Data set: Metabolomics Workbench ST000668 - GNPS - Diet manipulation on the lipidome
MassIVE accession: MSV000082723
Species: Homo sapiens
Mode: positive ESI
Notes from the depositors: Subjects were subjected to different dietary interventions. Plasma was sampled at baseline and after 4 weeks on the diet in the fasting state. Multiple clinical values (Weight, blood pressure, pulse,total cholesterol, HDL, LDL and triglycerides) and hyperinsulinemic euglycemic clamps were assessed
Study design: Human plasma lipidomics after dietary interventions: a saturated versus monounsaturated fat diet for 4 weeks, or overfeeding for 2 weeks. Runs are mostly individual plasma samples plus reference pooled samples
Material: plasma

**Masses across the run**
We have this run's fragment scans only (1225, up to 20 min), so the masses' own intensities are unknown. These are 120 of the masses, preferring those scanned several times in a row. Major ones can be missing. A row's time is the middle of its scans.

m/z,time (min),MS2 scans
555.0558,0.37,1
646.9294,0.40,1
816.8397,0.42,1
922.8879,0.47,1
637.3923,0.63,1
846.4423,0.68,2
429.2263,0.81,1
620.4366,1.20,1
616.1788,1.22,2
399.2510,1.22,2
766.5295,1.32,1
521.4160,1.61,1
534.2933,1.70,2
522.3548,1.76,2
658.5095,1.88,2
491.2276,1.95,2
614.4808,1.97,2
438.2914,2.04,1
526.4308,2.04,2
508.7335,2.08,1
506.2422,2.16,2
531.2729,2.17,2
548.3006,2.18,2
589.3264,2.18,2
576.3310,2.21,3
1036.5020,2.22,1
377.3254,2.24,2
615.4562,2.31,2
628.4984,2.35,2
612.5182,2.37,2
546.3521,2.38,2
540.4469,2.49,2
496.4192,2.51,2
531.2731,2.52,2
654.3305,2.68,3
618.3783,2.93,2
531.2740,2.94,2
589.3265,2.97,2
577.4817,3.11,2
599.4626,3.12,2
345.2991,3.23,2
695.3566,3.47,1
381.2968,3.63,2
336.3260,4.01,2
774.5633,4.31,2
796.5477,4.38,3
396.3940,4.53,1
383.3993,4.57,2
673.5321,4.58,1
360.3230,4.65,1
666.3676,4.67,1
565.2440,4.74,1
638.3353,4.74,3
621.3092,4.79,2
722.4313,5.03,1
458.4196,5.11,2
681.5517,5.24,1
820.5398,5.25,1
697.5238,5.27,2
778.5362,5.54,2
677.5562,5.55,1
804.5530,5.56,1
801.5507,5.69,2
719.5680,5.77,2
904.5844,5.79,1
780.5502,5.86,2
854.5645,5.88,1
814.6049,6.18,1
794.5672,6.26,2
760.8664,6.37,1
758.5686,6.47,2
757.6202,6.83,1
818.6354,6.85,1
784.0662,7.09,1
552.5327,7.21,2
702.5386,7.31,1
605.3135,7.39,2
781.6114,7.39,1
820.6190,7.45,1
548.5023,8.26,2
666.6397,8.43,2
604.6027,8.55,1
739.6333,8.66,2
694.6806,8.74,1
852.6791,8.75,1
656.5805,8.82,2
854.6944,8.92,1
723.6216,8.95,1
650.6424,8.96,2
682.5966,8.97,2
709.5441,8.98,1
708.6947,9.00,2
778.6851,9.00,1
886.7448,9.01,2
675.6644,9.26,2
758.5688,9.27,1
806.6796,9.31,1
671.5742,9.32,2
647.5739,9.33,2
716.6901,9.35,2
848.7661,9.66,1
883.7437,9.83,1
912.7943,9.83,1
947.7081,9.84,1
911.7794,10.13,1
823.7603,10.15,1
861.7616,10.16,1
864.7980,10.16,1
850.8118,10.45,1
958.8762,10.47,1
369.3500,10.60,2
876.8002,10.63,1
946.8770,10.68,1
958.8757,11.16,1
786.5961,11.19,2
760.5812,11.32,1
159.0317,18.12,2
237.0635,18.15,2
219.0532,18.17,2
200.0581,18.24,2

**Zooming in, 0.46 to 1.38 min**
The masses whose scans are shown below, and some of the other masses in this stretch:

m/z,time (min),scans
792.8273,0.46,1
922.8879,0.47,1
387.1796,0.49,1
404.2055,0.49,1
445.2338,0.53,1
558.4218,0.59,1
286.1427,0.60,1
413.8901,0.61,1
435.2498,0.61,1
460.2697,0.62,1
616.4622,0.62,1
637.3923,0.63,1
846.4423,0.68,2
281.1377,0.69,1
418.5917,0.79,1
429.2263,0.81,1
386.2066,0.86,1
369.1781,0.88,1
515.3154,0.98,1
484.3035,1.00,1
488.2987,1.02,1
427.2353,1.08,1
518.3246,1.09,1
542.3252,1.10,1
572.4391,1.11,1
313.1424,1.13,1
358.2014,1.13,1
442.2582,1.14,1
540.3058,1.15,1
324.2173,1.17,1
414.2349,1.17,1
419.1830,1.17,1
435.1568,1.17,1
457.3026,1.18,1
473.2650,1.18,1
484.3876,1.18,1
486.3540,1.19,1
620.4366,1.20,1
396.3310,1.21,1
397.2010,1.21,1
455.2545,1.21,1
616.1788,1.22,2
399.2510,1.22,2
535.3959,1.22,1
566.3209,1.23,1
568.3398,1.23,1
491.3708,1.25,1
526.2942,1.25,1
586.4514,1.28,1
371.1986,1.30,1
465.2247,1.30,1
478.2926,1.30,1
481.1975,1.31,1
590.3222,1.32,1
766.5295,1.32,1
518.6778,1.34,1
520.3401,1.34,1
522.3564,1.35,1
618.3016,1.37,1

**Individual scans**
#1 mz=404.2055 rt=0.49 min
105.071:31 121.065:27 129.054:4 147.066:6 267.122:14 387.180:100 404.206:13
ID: C22H30NO6+; most likely C22H26O6 as [M+NH4]+. No structure assigned. (p = 0.99).
Possible structures for C22H26O6 [M+NH4]+ (probability):
  Cc1ccc(C2OC3COC(c4ccc(C)cc4)OC3C(C(O)CO)O2)cc1 (0.47)
  Cc1cccc(C2OC3COC(c4cccc(C)c4)OC3C(C(O)CO)O2)c1 (0.06)
  Cc1ccccc1C1OC2COC(c3ccccc3C)OC2C(C(O)CO)O1 (0.05)
  Cc1ccc(C2OCC(C3OC(c4ccc(C)cc4)OC3C(O)CO)O2)cc1 (0.04)
  something else (0.38)
Fragment ions:
  404.206: precursor
  387.180: C22H27O6+
  267.122: C14H19O5+
  147.066: C6H11O4+
  129.054: C6H9O3+
  121.065: C8H9O+

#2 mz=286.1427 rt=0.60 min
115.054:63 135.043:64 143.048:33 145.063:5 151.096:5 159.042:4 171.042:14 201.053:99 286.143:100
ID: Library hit: Piperine; C17H19NO3; [M+H]+; O=C(C=CC=Cc1ccc2c(c1)OCO2)N1CCCCC1. (Alkaloids and derivatives).
Fragment ions:
  286.143: precursor
  201.053: C12H9O3+ (*C(=O)C=CC=Cc1ccc2c(c1)OCO2)
  143.048: C10H7O+
  115.054: C9H7+

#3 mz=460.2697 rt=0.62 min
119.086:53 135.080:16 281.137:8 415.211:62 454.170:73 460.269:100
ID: Precursor loses C2H7N to 415.211. Small ions: 119.086 C9H11+.

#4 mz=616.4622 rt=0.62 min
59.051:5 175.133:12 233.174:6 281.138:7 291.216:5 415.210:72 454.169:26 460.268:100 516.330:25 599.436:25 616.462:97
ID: Ion formula probably C30H66NO11+. This scan alone may not settle the call. Much of the strong signal is not assigned to this ion.

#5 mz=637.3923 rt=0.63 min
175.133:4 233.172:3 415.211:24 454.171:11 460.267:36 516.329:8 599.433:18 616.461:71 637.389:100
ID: Ion formula probably C30H62KO11+. Another ion of the same compound would help confirm this.

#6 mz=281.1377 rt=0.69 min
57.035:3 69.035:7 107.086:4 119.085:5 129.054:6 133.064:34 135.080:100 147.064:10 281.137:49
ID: C15H21O5+; most likely C15H20O5 as [M+H]+. No structure assigned. (p = 0.71).
Fragment ions:
  281.137: precursor
  147.064: C6H11O4+
  135.080: C9H11O+
  133.064: C9H9O+
  129.054: C6H9O3+
  119.085: C9H11+

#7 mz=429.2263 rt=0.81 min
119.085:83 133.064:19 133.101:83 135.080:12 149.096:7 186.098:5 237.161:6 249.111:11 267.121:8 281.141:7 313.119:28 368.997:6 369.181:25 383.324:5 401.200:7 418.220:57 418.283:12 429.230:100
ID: Ion formula probably C25H33O6+. (p = 0.81).
Fragment ions:
  429.230: precursor
  267.121: C14H19O5+
  249.111: C14H17O4+
  149.096: C10H13O+
  135.080: C9H11O+
  133.101: C10H13+
  133.064: C9H9O+
  119.085: C9H11+

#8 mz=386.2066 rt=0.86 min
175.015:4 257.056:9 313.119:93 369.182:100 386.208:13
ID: Ion formula probably C19H33NO5P+. (p = 0.57).
Fragment ions:
  386.208: precursor
  369.182: C19H30O5P+
  313.119: C15H22O5P+
  257.056: C11H14O5P+

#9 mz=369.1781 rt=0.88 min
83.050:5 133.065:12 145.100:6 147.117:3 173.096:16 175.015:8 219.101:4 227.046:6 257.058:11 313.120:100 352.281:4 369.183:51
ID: Ion formula probably C21H25N2O4+. (p = 0.73).
Fragment ions:
  369.183: precursor
  313.120: C17H17N2O4+
  227.046: C12H7N2O3+
  219.101: C13H15O3+
  173.096: C12H13O+
  133.065: C9H9O+

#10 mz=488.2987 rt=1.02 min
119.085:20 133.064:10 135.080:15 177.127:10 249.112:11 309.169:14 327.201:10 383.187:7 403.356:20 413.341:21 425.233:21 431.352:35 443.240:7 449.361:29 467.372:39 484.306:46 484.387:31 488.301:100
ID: Precursor loses C2H7N to 443.240. Small ions: 119.085 C9H11+.

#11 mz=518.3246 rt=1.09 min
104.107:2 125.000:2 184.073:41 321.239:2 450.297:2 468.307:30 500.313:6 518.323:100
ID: Lipid: LPC 18:3 (C26H48NO7P, [M+H]+). The chain is known only by its carbons and double bonds.
Fragment ions:
  518.323: precursor
  500.313: C26H47NO6P+
  468.307: C22H47NO7P+
  450.297: C22H45NO6P+
  184.073: C5H15NO4P+
  104.107: C5H14NO+

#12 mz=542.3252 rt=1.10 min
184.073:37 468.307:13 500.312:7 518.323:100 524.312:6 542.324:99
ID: Level 3: LPC 20:5 | C28H48NO7P | [M+H]+.
Fragment ions:
  542.324: precursor
  524.312: C28H47NO6P+
  500.312: C26H47NO6P+
  184.073: C5H15NO4P+

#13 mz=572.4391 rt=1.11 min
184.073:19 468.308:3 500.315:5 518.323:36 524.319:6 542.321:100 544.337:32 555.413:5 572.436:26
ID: Ion formula probably C28H62NO10+. This scan alone may not settle the call. Much of the strong signal is not assigned to this ion.

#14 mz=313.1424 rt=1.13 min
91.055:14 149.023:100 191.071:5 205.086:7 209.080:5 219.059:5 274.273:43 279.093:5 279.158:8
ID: [M+H]+ of C19H20O4; a weak lead is Benzyl butyl phthalate, CCCCOC(=O)c1ccccc1C(=O)OCc1ccccc1 or something close to it. (p = 0.56). Class: Benzene and substituted derivatives. This scan alone may not settle the call.
Possible structures for C19H20O4 [M+H]+ (probability):
  Benzyl butyl phthalate, CCCCOC(=O)c1ccccc1C(=O)OCc1ccccc1 (0.35)
  something else (0.65)
Fragment ions:
  209.080: C11H13O4+
  205.086: C12H13O3+
  191.071: C11H11O3+
  149.023: C8H5O3+
  91.055: C7H7+

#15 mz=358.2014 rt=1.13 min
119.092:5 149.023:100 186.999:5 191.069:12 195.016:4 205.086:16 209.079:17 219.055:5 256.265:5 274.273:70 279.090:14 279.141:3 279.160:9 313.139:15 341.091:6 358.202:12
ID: Ion formula probably C21H28NO4+. This scan alone may not settle the call.

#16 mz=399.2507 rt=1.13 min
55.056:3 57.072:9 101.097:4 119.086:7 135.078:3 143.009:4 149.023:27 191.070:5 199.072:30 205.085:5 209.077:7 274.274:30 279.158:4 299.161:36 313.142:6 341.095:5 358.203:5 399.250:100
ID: Tentatively Tri(butoxyethyl)phosphate, CCCCOCCOP(=O)(OCCOCCCC)OCCOCCCC (C18H39O7P, [M+H]+).

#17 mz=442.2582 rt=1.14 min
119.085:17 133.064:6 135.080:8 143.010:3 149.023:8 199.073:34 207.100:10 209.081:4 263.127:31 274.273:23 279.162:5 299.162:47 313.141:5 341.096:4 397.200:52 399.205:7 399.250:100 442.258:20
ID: Precursor loses C2H7N to 397.200. Small ions: 119.085 C9H11+.

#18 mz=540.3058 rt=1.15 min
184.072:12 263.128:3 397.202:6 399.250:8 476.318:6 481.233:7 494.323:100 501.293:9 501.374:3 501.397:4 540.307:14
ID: Appears at about the same time as scan 11, and the two masses fit one molecule, C26H48NO7P, as [M+H]+ there and [M+Na]+ here. So this ion is probably C26H48NNaO7P+.

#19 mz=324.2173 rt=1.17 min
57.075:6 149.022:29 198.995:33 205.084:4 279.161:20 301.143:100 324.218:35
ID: Ion formula probably C18H30NO4+. Much of the strong signal is not assigned to this ion.

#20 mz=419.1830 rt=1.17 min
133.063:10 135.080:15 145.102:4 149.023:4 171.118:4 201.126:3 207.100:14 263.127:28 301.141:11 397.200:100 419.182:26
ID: Ion formula probably C24H28NaO5+.

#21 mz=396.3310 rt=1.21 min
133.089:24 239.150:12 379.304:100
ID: Ion formula probably C20H46NO6+. This scan alone may not settle the call. (p = 0.81).
Fragment ions:
  379.304: C20H43O6+

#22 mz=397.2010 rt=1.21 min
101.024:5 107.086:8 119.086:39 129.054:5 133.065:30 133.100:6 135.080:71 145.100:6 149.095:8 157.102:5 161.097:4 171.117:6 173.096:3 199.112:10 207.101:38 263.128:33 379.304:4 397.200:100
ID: Ion formula probably C24H29O5+. (p = 0.58).
Possible structures for C24H30O6 [M+H-H2O]+ (probability):
  Dimethyldibenzylidene sorbitol, Cc1ccc(C2OC3COC(c4ccc(C)c(C)c4)OC3C(C(O)CO)O2)cc1C (0.10)
  Cc1cc(C)cc(C2OC3COC(c4cc(C)cc(C)c4)OC3C(C(O)CO)O2)c1 (0.03)
  something else (0.87)
Fragment ions:
  397.200: precursor
  263.128: C15H19O4+
  207.101: C12H15O3+
  199.112: C14H15O+
  173.096: C12H13O+
  171.117: C13H15+
  161.097: C11H13O+
  157.102: C12H13+
  149.095: C10H13O+
  145.100: C11H13+
  135.080: C9H11O+
  133.100: C10H13+
  133.065: C9H9O+
  129.054: C6H9O3+
  119.086: C9H11+
  107.086: C8H11+
  101.024: C4H5O3+

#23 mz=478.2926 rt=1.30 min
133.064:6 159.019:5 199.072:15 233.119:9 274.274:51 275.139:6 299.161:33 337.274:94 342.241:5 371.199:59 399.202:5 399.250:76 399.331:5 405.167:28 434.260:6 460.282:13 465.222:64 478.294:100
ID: [M+H]+ of LPE 18:2, C23H44NO7P (rule-based lipid annotation).
Fragment ions:
  478.294: precursor
  460.282: C23H43NO6P+
  399.250: C18H40O7P+
  337.274: C21H37O3+
  299.161: C12H28O6P+
  275.139: C13H24O4P+
  274.274: C16H36NO2+
  199.072: C6H16O5P+
  159.019: C6H8O3P+
  133.064: C9H9O+

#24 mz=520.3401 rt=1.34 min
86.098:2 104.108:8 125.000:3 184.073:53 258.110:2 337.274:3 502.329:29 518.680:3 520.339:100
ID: Level 3: LPC 18:2 | C26H50NO7P | [M+H]+. The chain is known only by its carbons and double bonds.
Fragment ions:
  520.339: precursor
  502.329: C26H49NO6P+
  337.274: C21H37O3+
  184.073: C5H15NO4P+
  125.000: C2H6O4P+
  104.108: C5H14NO+

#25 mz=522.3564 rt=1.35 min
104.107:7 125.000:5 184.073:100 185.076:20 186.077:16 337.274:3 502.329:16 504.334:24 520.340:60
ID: Fragments are those of a lysophosphatidylcholine. Mass fits LPC 18:1, C26H52NO7P, as [M+H]+.
Fragment ions:
  184.073: C5H15NO4P+
  125.000: C2H6O4P+
  104.107: C5H14NO+

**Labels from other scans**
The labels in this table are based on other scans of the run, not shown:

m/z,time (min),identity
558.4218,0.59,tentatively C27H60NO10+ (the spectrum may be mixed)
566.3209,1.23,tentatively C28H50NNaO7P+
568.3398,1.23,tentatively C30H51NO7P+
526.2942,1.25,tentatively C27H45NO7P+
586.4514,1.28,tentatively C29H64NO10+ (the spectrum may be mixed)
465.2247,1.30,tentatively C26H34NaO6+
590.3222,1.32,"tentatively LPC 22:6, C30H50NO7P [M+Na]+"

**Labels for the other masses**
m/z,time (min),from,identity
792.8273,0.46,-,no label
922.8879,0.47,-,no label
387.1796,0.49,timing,probably [M+H]+ of the molecule that gives 404.2055 (C22H26O6)
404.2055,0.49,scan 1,probably C22H26O6 [M+NH4]+
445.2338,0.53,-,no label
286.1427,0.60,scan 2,"putatively Piperine, C17H19NO3 [M+H]+"
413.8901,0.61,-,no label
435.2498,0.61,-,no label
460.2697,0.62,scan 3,no label
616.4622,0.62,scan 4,tentatively C30H66NO11+ (the spectrum may be mixed)
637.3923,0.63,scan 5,tentatively C30H62KO11+
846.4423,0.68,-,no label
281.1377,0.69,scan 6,probably C15H20O5 [M+H]+
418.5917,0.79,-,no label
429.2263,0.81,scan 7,tentatively C25H33O6+
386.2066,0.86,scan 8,tentatively C19H33NO5P+
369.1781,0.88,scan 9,tentatively C21H25N2O4+
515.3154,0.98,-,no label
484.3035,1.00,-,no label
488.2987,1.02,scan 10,no label
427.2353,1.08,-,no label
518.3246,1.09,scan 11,"LPC 18:3, C26H48NO7P [M+H]+"
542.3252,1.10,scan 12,"LPC 20:5, C28H48NO7P [M+H]+"
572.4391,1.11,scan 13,tentatively C28H62NO10+ (the spectrum may be mixed)
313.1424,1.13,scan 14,"tentatively Benzyl butyl phthalate or an isomer, C19H20O4 [M+H]+, usually a lab contaminant"
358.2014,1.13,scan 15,tentatively C21H28NO4+
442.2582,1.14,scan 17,no label
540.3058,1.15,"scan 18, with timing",probably [M+Na]+ of the molecule that gives 518.3246 (LPC 18:3)
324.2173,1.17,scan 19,tentatively C18H30NO4+ (the spectrum may be mixed)
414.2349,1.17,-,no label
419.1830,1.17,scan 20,tentatively C24H28NaO5+
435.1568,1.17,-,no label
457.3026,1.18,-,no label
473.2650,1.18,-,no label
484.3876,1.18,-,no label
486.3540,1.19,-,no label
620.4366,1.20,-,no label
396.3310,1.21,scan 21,tentatively C20H46NO6+
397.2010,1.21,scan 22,tentatively C24H29O5+
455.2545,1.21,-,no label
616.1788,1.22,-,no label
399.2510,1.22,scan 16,"tentatively Tri(butoxyethyl)phosphate, C18H39O7P [M+H]+, usually a lab contaminant"
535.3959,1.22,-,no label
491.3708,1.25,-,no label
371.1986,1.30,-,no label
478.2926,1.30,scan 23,"LPE 18:2, C23H44NO7P [M+H]+"
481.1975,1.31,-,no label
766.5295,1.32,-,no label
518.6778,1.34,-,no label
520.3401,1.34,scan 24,"LPC 18:2, C26H50NO7P [M+H]+"
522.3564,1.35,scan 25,"LPC 18:1, C26H52NO7P [M+H]+"
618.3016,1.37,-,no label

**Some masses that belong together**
- At 0.49 min, 2 masses probably come from one molecule, C22H26O6: 404.2055 [M+NH4]+ and 387.1796 [M+H]+.
- At 1.09 min, 2 masses probably come from one molecule, LPC 18:3 (C26H48NO7P): 518.3246 [M+H]+ and 540.3058 [M+Na]+.